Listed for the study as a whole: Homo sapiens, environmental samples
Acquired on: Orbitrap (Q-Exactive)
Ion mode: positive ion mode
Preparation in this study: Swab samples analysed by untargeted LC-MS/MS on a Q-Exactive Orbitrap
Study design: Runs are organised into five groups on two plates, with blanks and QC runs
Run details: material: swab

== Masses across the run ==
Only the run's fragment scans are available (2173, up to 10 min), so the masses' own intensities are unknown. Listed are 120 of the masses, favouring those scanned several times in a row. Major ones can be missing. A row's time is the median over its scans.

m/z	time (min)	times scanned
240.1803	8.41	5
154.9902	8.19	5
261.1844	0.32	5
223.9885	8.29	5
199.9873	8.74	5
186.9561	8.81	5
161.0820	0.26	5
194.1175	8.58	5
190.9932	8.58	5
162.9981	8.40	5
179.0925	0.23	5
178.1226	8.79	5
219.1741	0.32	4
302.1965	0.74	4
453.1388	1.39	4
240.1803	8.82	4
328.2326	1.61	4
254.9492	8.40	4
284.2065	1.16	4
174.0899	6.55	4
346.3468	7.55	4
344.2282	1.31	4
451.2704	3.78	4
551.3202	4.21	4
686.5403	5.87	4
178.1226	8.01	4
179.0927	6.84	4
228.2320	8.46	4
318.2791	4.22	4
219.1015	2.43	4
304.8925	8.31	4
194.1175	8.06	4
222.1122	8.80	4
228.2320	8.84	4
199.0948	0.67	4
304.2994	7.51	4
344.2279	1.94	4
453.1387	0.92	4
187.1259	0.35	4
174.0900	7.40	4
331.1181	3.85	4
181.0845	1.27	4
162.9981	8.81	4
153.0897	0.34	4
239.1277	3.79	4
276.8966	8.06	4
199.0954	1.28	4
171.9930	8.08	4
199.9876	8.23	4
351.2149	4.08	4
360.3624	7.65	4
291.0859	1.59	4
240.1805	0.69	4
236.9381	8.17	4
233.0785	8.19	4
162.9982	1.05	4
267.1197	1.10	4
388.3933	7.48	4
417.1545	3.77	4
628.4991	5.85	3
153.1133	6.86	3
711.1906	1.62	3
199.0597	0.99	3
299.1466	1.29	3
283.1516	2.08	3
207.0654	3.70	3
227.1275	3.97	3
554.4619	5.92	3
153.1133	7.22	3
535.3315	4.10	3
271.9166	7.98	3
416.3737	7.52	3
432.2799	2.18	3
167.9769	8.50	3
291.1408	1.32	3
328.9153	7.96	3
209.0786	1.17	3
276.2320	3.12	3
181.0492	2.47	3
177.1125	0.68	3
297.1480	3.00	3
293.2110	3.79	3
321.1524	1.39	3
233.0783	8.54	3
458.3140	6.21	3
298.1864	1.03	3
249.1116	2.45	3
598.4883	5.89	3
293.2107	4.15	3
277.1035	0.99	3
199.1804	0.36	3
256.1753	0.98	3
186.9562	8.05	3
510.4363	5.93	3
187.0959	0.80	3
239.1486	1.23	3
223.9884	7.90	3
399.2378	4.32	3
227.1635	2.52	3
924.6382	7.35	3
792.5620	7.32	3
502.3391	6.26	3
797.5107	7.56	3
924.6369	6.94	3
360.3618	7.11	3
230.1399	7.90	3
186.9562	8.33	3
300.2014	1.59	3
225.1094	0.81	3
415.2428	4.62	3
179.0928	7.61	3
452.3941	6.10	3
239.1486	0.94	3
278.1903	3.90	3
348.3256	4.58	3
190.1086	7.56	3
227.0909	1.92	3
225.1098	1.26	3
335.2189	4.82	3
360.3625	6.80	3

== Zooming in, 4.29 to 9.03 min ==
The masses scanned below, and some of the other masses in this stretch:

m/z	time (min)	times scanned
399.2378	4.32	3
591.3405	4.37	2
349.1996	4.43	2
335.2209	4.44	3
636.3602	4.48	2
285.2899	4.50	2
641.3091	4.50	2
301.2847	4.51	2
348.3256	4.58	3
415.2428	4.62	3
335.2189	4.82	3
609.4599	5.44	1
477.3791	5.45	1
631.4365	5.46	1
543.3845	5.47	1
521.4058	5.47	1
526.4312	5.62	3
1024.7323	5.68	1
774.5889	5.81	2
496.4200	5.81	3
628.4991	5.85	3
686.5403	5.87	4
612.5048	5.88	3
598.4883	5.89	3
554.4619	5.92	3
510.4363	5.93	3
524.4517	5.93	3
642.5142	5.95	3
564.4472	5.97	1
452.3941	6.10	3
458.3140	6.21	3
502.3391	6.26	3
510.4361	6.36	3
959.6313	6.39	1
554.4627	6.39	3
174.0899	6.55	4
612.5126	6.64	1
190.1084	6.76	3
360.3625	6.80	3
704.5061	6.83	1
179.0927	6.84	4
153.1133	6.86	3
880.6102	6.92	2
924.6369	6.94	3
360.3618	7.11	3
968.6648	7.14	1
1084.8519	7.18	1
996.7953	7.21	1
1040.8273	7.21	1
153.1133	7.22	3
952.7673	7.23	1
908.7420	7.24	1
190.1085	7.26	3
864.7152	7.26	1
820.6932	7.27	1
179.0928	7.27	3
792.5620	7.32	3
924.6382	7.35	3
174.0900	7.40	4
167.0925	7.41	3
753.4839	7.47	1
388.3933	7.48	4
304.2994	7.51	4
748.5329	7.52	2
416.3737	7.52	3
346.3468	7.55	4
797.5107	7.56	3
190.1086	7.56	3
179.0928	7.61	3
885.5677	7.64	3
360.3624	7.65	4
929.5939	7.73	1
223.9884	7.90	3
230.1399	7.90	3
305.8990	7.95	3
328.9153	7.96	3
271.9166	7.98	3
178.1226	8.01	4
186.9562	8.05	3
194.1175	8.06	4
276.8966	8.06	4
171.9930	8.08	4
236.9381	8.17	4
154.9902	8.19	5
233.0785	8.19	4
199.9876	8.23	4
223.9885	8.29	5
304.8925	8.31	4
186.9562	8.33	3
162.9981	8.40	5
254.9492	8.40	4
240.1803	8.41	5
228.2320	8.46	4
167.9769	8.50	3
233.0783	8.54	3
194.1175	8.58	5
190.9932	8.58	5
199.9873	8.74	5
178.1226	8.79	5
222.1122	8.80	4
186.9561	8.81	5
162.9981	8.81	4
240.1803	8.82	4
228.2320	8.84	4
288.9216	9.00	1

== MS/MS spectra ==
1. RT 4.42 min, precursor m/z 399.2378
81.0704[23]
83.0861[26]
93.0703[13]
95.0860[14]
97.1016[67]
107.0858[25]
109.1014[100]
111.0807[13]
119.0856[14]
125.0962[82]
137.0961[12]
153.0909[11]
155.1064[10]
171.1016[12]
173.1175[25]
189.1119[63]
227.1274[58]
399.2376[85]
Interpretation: C21H35O7+; most likely C21H34O7 as [M+H]+. No structure assigned. Estimated probability 0.72.
Peak formulas, by exact mass:
  399.2376: precursor
  227.1274: C12H19O4+ (loss of C9H16O3)
  189.1119: C9H17O4+
  173.1175: C9H17O3+
  171.1016: C9H15O3+
  155.1064: C9H15O2+
  153.0909: C9H13O2+
  137.0961: C9H13O+
  125.0962: C8H13O+
  119.0856: C9H11+
  111.0807: C7H11O+
  109.1014: C8H13+
  107.0858: C8H11+
  97.1016: C7H13+
  95.0860: C7H11+
  93.0703: C7H9+
  83.0861: C6H11+
  81.0704: C6H9+

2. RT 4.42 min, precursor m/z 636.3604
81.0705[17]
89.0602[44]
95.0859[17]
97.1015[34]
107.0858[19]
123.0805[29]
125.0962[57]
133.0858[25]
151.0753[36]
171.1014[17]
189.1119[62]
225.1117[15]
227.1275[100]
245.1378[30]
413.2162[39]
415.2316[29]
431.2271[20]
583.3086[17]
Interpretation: Tentative composition C30H54NO13+.
Peak formulas, by exact mass:
  431.2271: C21H35O9+
  415.2316: C21H35O8+
  413.2162: C21H33O8+
  245.1378: C12H21O5+
  227.1275: C12H19O4+
  225.1117: C12H17O4+
  189.1119: C9H17O4+
  171.1014: C9H15O3+
  151.0753: C9H11O2+
  125.0962: C8H13O+
  123.0805: C8H11O+
  107.0858: C8H11+
  97.1015: C7H13+
  95.0859: C7H11+
  89.0602: C4H9O2+
  81.0705: C6H9+

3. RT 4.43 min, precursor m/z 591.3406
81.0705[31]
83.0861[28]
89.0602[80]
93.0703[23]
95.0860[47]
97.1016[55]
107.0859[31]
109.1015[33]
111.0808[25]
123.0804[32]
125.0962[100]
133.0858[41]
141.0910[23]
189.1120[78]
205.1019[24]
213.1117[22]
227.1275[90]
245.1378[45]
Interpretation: Small ions: 141.0910 C8H13O2+, 125.0962 C8H13O+, 123.0804 C8H11O+, 111.0808 C7H11O+, 109.1015 C8H13+, 107.0859 C8H11+, 97.1016 C7H13+, 95.0860 C7H11+, 93.0703 C7H9+, 89.0602 C4H9O2+, 83.0861 C6H11+, 81.0705 C6H9+. Possible markers: 89.0602 (polyethylene glycol unit).

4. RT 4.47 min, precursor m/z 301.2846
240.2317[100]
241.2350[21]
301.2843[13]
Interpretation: Likely lauramidopropyl dimethylamine oxide, CCCCCCCCCCCC(=O)NCCC[N+](C)(C)[O-] or a close isomer (C17H36N2O2, [M+H]+). Estimated probability 0.76.
Peak formulas, by exact mass:
  301.2843: precursor
  240.2317: C15H30NO+ (loss of C2H7NO)

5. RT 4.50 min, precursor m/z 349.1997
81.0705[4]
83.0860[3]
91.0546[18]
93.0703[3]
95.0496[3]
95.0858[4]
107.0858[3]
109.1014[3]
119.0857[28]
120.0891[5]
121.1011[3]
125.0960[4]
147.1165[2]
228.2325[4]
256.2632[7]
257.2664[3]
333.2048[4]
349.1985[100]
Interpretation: Ranked ion formulas (unconfirmed): C20H29O5+, score 0.83. If C20H29O5+: assigned ions: 147.1165 C11H15+, 125.0960 C8H13O+, 121.1011 C9H13+, 119.0857 C9H11+, 109.1014 C8H13+, 107.0858 C8H11+, 95.0858 C7H11+, 95.0496 C6H7O+, 93.0703 C7H9+, 91.0546 C7H7+, 83.0860 C6H11+, 81.0705 C6H9+. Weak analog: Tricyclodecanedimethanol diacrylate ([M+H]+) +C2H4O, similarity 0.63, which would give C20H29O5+.

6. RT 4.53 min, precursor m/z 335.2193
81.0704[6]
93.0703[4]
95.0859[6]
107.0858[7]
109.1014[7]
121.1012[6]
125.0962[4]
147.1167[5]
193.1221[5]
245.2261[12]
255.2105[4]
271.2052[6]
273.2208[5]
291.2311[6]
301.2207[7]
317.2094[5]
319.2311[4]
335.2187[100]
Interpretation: C18H32NaO4+; most likely C18H32O4 as [M+Na]+. No structure assigned. A better scan would help confirm this. Estimated probability 0.74.
Peak formulas, by exact mass:
  335.2187: precursor
  317.2094: C18H30NaO3+ (loss of H2O)
  193.1221: C12H17O2+
  147.1167: C11H15+
  125.0962: C8H13O+
  121.1012: C9H13+
  109.1014: C8H13+
  107.0858: C8H11+
  95.0859: C7H11+
  93.0703: C7H9+
  81.0704: C6H9+

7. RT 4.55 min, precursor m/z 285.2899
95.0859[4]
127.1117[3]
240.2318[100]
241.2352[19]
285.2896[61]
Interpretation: Likely N-[3-(Dimethylamino)propyl]dodecanamide, CCCCCCCCCCCC(=O)NCCCN(C)C or a close isomer (C17H36N2O, [M+H]+). Estimated probability 0.89.
Peak formulas, by exact mass:
  285.2896: precursor
  240.2318: C15H30NO+ (loss of C2H7N)
  95.0859: C7H11+

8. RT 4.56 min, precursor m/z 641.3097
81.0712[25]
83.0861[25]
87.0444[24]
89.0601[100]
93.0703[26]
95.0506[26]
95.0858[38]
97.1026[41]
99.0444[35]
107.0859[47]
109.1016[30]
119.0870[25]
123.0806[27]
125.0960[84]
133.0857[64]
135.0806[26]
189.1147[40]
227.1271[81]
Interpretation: Small ions: 135.0806 C9H11O+, 125.0960 C8H13O+, 123.0806 C8H11O+, 109.1016 C8H13+, 107.0859 C8H11+, 99.0444 C5H7O2+, 95.0858 C7H11+, 93.0703 C7H9+, 89.0601 C4H9O2+, 87.0444 C4H7O2+, 83.0861 C6H11+. Possible markers: 89.0601 (polyethylene glycol unit).

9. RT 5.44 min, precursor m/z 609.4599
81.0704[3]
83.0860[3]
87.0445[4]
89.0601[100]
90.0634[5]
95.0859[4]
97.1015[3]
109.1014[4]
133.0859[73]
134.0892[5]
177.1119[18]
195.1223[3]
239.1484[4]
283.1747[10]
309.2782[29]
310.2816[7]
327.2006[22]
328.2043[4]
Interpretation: Small ions: 89.0601 C4H9O2+. Possible markers: 89.0601 (polyethylene glycol unit).

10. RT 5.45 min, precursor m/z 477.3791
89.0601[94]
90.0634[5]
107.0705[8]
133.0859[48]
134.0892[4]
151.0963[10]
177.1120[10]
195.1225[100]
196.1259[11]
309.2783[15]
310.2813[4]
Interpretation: Tentative composition C26H53O7+. Another ion of the same compound would help confirm this. Estimated probability 0.68.
Peak formulas, by exact mass:
  195.1225: C8H19O5+
  151.0963: C6H15O4+
  107.0705: C4H11O3+

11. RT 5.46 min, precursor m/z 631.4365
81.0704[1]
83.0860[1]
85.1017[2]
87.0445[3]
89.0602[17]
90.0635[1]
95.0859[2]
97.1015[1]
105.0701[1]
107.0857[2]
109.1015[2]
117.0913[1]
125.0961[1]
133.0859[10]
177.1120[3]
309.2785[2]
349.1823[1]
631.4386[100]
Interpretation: Tentative composition C32H64NaO10+. Another ion of the same compound would help confirm this. Estimated probability 0.64.
Peak formulas, by exact mass:
  631.4386: precursor
  349.1823: C14H30NaO8+
  309.2785: C20H37O2+
  177.1120: C8H17O4+
  125.0961: C8H13O+
  117.0913: C6H13O2+
  109.1015: C8H13+
  107.0857: C8H11+
  105.0701: C8H9+
  97.1015: C7H13+
  95.0859: C7H11+
  89.0602: C4H9O2+
  87.0445: C4H7O2+
  85.1017: C6H13+
  83.0860: C6H11+
  81.0704: C6H9+

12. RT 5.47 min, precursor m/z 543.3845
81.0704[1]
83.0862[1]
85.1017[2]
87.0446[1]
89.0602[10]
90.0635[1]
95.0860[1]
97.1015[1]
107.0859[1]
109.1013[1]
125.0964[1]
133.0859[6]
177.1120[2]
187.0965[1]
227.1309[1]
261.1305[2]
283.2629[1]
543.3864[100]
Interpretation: C28H56NaO8+; most likely C28H56O8 as [M+Na]+. No structure assigned. Another ion of the same compound would help confirm this. Estimated probability 0.86.
Peak formulas, by exact mass:
  543.3864: precursor
  283.2629: C18H35O2+
  261.1305: C10H22NaO6+
  187.0965: C9H15O4+
  125.0964: C8H13O+
  109.1013: C8H13+
  107.0859: C8H11+
  97.1015: C7H13+
  95.0860: C7H11+
  87.0446: C4H7O2+
  85.1017: C6H13+
  83.0862: C6H11+
  81.0704: C6H9+

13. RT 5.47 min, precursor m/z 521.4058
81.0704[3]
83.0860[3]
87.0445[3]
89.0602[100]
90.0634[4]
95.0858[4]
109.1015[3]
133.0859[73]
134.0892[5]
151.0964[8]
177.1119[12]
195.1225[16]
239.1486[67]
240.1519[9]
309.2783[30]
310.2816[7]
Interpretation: Tentative composition C28H57O8+. Another ion of the same compound would help confirm this. Estimated probability 0.55.
Peak formulas, by exact mass:
  239.1486: C10H23O6+
  195.1225: C8H19O5+
  151.0964: C6H15O4+

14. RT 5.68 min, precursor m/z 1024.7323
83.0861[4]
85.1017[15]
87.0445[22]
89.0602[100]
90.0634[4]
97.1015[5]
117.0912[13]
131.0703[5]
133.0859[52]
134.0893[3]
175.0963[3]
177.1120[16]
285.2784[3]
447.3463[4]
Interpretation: [M+NH4]+ of C50H102O19; a weak lead is CCCCCCCCCCCCCCOCCOCCOCCOCCOCCOCCOCCOCCOCCOCCOCCOCCOCCOCCOCCOCCOCCOCCO or something close to it. Estimated probability 0.51.
Ranked candidates for C50H102O19 [M+NH4]+:
  CCCCCCCCCCCCCCOCCOCCOCCOCCOCCOCCOCCOCCOCCOCCOCCOCCOCCOCCOCCOCCOCCOCCO (0.33)
  none of these (0.67)
Peak formulas, by exact mass:
  177.1120: C8H17O4+
  131.0703: C6H11O3+
  117.0912: C6H13O2+
  97.1015: C7H13+
  89.0602: C4H9O2+
  87.0445: C4H7O2+
  85.1017: C6H13+

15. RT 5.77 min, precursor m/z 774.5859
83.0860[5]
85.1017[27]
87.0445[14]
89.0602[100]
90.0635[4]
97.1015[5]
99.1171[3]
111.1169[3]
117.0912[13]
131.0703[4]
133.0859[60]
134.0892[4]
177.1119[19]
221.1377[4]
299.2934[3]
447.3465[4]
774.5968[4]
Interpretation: Small ions: 117.0912 C6H13O2+, 97.1015 C7H13+, 89.0602 C4H9O2+, 87.0445 C4H7O2+, 85.1017 C6H13+, 83.0860 C6H11+. Possible markers: 89.0602 (polyethylene glycol unit).

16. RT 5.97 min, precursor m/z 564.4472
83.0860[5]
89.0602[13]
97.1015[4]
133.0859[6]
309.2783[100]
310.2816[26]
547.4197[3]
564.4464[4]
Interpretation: [M+NH4]+ of C30H58O8; a weak lead is CCCCCCCCC=CCCCCCCCC(=O)OCCOCCOCCOCCOCCOCCO or something close to it. Estimated probability 0.67.
Peak formulas, by exact mass:
  564.4464: precursor
  309.2783: C20H37O2+
  83.0860: C6H11+

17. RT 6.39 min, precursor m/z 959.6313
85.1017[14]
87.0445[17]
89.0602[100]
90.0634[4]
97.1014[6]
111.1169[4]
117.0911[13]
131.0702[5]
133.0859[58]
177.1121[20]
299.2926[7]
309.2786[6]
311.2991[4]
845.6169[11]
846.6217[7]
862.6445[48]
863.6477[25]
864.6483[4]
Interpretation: Small ions: 117.0911 C6H13O2+, 97.1014 C7H13+, 89.0602 C4H9O2+, 87.0445 C4H7O2+, 85.1017 C6H13+. Possible markers: 89.0602 (polyethylene glycol unit).

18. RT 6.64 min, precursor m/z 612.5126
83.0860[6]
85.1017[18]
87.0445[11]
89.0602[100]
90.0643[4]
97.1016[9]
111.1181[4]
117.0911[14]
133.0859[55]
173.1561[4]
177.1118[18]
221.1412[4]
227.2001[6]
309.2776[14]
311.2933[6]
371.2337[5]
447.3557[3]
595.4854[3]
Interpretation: Small ions: 117.0911 C6H13O2+, 97.1016 C7H13+, 89.0602 C4H9O2+, 87.0445 C4H7O2+, 85.1017 C6H13+, 83.0860 C6H11+. Possible markers: 89.0602 (polyethylene glycol unit).

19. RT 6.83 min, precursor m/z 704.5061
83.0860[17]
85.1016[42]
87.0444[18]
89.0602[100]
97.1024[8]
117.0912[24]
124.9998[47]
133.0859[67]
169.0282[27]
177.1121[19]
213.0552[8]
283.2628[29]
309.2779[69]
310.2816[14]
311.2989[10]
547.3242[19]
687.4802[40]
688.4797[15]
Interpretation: Mass differences fit NH3 to 687.4802. Small ions: 117.0912 C6H13O2+, 89.0602 C4H9O2+, 87.0444 C4H7O2+, 85.1016 C6H13+, 83.0860 C6H11+. Possible markers: 89.0602 (polyethylene glycol unit). Ranked ion formulas (unconfirmed): C39H71NNaO8+, score 0.47.

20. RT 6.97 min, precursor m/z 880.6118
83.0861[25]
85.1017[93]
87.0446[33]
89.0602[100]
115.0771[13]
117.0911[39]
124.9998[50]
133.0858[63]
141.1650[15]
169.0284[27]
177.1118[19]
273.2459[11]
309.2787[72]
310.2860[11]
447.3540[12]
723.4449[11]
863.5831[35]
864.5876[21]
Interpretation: Small ions: 117.0911 C6H13O2+, 89.0602 C4H9O2+, 87.0446 C4H7O2+, 85.1017 C6H13+, 83.0861 C6H11+. Possible markers: 89.0602 (polyethylene glycol unit).

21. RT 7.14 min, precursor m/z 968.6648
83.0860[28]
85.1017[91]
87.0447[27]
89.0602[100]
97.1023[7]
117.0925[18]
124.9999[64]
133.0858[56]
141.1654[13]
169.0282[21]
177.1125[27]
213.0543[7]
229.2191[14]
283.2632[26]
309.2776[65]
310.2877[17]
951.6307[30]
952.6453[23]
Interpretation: Small ions: 89.0602 C4H9O2+, 87.0447 C4H7O2+, 85.1017 C6H13+, 83.0860 C6H11+. Possible markers: 89.0602 (polyethylene glycol unit).

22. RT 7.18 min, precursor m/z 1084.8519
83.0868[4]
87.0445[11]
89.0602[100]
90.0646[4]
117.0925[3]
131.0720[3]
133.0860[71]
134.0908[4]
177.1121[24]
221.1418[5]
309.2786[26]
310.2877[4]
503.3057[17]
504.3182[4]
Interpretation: Small ions: 89.0602 C4H9O2+, 87.0445 C4H7O2+. Possible markers: 89.0602 (polyethylene glycol unit).

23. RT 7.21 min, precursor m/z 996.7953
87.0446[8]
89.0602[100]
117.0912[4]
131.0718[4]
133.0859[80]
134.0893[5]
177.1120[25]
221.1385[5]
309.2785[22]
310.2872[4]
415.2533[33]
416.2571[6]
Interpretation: Small ions: 89.0602 C4H9O2+, 87.0446 C4H7O2+. Possible markers: 89.0602 (polyethylene glycol unit).

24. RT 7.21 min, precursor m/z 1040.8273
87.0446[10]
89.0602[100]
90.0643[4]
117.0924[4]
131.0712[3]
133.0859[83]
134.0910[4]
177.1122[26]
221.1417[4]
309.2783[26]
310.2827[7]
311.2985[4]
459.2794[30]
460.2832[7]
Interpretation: Small ions: 89.0602 C4H9O2+, 87.0446 C4H7O2+. Possible markers: 89.0602 (polyethylene glycol unit).

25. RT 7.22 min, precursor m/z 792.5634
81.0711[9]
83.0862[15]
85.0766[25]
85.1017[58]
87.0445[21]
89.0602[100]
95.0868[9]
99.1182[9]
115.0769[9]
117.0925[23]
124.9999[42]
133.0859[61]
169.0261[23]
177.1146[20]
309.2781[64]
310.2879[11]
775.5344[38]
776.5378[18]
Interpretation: Small ions: 89.0602 C4H9O2+, 87.0445 C4H7O2+, 85.1017 C6H13+, 85.0766 C4H9N2+, 83.0862 C6H11+. Possible markers: 89.0602 (polyethylene glycol unit).

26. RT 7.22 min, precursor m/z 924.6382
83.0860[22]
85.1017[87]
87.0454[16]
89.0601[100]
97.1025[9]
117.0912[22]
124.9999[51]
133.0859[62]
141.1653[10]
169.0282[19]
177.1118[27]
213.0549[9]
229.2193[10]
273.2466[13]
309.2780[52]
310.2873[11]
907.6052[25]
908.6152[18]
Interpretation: C44H95NO16P+; most likely C44H91O16P as [M+NH4]+. No structure assigned. Estimated probability 0.83.
Ranked candidates for C44H91O16P [M+NH4]+:
  CCCCCCCCCCOCCOCCOCCOCCOCCOCCOP(=O)(O)OCCOCCOCCOCCOCCOCCOCCCCCCCCCC (0.20)
  CCCCCCCCCCOCCOCCOCCOCCOCCOCCOCCOCCOCCOCCOCCOCCOP(=O)(O)OCCCCCCCCCC (in silico) (0.03)
  none of these (0.77)
Peak formulas, by exact mass:
  309.2780: C20H37O2+
  213.0549: C13H9O3+
  177.1118: C8H17O4+
  124.9999: C2H6O4P+
  117.0912: C6H13O2+
  89.0601: C4H9O2+
  85.1017: C6H13+
  83.0860: C6H11+

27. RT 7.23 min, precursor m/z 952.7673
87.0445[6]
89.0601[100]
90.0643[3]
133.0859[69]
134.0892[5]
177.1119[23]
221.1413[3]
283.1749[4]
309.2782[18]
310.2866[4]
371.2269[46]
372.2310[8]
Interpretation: Small ions: 89.0601 C4H9O2+, 87.0445 C4H7O2+. Possible markers: 89.0601 (polyethylene glycol unit).

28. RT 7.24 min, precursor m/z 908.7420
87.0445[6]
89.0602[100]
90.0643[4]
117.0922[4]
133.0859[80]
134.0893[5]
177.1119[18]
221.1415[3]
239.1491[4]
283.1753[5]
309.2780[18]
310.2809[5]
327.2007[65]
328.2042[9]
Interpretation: Small ions: 89.0602 C4H9O2+, 87.0445 C4H7O2+. Possible markers: 89.0602 (polyethylene glycol unit).

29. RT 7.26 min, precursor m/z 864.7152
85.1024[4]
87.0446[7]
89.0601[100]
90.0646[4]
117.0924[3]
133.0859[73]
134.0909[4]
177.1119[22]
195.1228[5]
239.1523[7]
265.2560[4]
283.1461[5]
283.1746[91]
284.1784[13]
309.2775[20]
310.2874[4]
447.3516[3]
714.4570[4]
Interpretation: Small ions: 89.0601 C4H9O2+, 87.0446 C4H7O2+. Possible markers: 89.0601 (polyethylene glycol unit).

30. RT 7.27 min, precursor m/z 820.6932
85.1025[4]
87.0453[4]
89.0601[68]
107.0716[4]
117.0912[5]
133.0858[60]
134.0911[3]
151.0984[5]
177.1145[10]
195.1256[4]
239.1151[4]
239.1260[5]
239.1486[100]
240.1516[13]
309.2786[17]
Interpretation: Small ions: 89.0601 C4H9O2+. Possible markers: 89.0601 (polyethylene glycol unit).

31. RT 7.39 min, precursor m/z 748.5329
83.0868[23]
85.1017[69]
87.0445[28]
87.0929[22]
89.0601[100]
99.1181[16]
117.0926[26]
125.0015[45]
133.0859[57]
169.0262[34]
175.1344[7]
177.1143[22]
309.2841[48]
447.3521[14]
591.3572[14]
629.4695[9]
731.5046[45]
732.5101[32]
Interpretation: Tentative composition C36H79NO12P+. Estimated probability 0.54.
Peak formulas, by exact mass:
  731.5046: C36H76O12P+ (loss of NH3)
  177.1143: C11H15NO+•
  169.0262: C4H10O5P+
  89.0601: C4H9O2+
  87.0445: C4H7O2+
  85.1017: C6H13+

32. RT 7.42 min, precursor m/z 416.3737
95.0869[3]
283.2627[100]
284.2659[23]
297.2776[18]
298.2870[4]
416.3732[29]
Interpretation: Tentative composition C24H50NO4+. Estimated probability 0.71.
Peak formulas, by exact mass:
  416.3732: precursor
  283.2627: C18H35O2+ (loss of C6H15NO2)

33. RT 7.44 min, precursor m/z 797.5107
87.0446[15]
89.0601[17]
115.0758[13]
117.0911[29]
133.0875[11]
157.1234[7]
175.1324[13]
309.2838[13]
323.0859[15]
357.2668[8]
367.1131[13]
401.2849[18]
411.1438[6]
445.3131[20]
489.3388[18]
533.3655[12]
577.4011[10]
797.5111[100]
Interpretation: Small ions: 117.0911 C6H13O2+, 115.0758 C6H11O2+, 89.0601 C4H9O2+, 87.0446 C4H7O2+. Possible markers: 89.0601 (polyethylene glycol unit).

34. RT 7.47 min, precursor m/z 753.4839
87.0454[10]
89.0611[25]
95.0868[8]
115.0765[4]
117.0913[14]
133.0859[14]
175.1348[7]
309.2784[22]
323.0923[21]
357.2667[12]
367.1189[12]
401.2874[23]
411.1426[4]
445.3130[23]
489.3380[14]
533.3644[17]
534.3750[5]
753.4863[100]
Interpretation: Small ions: 117.0913 C6H13O2+.

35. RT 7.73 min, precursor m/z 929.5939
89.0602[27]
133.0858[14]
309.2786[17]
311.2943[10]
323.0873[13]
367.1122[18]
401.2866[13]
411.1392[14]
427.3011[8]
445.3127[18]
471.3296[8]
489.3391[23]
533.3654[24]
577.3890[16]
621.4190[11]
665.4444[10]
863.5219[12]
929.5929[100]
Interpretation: Tentative composition C44H91NaO16P+. Another ion of the same compound would help confirm this. Estimated probability 0.70.
Peak formulas, by exact mass:
  929.5929: precursor
  665.4444: C32H66NaO12+
  533.3654: C26H54NaO9+
  489.3391: C24H50NaO8+
  471.3296: C24H48NaO7+
  445.3127: C22H46NaO7+
  427.3011: C31H39O+
  401.2866: C20H42NaO6+
  323.0873: C10H21NaO8P+
  311.2943: C20H39O2+
  309.2786: C20H37O2+
  89.0602: C4H9O2+

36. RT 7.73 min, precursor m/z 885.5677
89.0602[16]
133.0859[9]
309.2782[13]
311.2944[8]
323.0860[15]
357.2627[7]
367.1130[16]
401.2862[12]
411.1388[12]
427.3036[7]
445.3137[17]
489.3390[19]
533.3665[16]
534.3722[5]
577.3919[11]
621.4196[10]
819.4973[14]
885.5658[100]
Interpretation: Small ions: 89.0602 C4H9O2+. Possible markers: 89.0602 (polyethylene glycol unit).

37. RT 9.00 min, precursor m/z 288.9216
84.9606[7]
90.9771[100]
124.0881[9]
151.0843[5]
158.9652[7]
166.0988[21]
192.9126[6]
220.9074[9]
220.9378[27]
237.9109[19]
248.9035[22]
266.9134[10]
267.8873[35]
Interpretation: Reads as inorganic or metal-containing ion. Estimated probability 0.80.

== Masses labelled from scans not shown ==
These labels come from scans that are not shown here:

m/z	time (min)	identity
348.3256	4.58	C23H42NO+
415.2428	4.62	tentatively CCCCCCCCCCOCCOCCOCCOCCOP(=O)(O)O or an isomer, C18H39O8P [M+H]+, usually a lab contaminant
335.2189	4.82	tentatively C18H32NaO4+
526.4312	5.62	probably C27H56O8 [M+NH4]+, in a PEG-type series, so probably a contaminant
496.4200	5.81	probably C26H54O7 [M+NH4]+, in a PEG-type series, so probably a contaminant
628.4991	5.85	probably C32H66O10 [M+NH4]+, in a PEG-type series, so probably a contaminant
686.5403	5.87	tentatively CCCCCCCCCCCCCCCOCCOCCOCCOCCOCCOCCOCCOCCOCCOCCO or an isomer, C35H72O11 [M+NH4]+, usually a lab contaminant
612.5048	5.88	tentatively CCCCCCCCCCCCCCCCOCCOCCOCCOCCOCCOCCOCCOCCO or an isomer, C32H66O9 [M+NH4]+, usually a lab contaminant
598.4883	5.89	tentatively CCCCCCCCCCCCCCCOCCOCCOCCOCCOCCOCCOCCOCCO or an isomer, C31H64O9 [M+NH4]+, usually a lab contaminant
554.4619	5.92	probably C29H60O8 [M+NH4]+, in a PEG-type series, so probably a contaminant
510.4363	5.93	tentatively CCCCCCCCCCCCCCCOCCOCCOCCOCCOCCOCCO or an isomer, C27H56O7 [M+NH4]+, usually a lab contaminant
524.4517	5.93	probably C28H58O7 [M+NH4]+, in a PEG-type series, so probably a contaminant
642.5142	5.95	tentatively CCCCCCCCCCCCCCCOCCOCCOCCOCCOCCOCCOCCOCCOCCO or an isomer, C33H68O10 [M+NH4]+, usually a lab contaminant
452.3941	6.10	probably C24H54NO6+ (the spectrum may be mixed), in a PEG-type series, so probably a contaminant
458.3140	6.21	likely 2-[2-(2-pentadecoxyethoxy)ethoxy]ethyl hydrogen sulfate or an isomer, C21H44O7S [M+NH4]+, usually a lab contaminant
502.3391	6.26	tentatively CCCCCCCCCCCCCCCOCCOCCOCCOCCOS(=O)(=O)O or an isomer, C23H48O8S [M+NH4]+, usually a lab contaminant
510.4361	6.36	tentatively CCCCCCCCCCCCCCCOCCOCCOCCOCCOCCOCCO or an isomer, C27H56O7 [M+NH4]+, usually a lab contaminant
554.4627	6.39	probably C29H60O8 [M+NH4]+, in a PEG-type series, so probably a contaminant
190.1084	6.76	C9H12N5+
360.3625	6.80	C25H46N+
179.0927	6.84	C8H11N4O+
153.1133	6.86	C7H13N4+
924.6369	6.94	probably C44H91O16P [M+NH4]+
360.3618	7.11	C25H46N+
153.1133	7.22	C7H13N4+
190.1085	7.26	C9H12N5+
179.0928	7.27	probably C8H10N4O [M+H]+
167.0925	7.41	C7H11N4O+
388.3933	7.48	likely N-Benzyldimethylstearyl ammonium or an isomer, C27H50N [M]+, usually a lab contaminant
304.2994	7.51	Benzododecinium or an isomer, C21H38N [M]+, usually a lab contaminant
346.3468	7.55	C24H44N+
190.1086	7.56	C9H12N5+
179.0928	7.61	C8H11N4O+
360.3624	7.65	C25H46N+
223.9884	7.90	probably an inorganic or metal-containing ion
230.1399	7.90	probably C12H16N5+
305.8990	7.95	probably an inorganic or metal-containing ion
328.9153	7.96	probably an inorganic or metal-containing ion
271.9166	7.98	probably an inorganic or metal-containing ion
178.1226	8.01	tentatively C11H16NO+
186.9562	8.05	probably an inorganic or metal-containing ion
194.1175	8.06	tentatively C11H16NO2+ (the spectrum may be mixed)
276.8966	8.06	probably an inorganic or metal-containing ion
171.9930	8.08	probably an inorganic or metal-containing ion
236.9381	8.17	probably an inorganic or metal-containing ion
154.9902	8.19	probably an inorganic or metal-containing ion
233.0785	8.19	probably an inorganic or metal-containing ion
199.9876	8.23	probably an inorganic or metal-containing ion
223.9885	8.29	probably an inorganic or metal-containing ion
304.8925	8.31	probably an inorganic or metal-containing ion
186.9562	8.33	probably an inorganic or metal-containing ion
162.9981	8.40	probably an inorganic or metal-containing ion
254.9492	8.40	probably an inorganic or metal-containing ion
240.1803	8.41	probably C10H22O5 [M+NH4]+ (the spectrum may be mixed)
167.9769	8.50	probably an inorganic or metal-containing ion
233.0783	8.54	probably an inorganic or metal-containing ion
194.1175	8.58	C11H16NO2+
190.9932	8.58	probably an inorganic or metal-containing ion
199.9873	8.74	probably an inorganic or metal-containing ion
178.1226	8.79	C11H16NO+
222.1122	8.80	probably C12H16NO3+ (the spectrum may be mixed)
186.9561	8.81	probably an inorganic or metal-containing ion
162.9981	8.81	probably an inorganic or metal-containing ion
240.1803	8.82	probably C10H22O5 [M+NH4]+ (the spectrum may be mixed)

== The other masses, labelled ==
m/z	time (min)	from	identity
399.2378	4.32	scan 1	probably C21H34O7 [M+H]+
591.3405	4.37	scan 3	unknown
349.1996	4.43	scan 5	unknown
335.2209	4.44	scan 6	probably C18H32O4 [M+Na]+
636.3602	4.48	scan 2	tentatively C30H54NO13+
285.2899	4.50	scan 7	likely N-[3-(Dimethylamino)propyl]dodecanamide or an isomer, C17H36N2O [M+H]+, usually a lab contaminant
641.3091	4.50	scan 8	unknown
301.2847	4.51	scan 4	likely lauramidopropyl dimethylamine oxide or an isomer, C17H36N2O2 [M+H]+, usually a lab contaminant
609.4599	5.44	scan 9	unknown
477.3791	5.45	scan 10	tentatively C26H53O7+
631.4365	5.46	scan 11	tentatively C32H64NaO10+
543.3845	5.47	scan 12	probably C28H56O8 [M+Na]+
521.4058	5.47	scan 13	tentatively C28H57O8+
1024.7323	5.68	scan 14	tentatively CCCCCCCCCCCCCCOCCOCCOCCOCCOCCOCCOCCOCCOCCOCCOCCOCCOCCOCCOCCOCCOCCOCCO or an isomer, C50H102O19 [M+NH4]+, usually a lab contaminant
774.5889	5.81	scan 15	unknown
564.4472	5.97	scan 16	tentatively CCCCCCCCC=CCCCCCCCC(=O)OCCOCCOCCOCCOCCOCCO or an isomer, C30H58O8 [M+NH4]+, usually a lab contaminant
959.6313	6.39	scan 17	unknown
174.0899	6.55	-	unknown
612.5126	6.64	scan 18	unknown
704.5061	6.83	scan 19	unknown
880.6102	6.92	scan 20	unknown
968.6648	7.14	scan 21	unknown
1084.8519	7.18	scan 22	unknown
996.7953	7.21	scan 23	unknown
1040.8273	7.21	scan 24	unknown
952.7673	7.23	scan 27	unknown
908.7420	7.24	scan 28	unknown
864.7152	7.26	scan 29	unknown
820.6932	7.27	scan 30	unknown
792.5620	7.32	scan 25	unknown
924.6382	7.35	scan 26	probably C44H91O16P [M+NH4]+
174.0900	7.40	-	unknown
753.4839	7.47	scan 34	unknown
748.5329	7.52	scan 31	tentatively C36H79NO12P+
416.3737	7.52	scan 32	tentatively C24H50NO4+
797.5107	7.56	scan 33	unknown
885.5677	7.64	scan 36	unknown
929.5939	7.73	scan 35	tentatively C44H91NaO16P+
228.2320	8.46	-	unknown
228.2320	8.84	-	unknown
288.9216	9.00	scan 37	probably an inorganic or metal-containing ion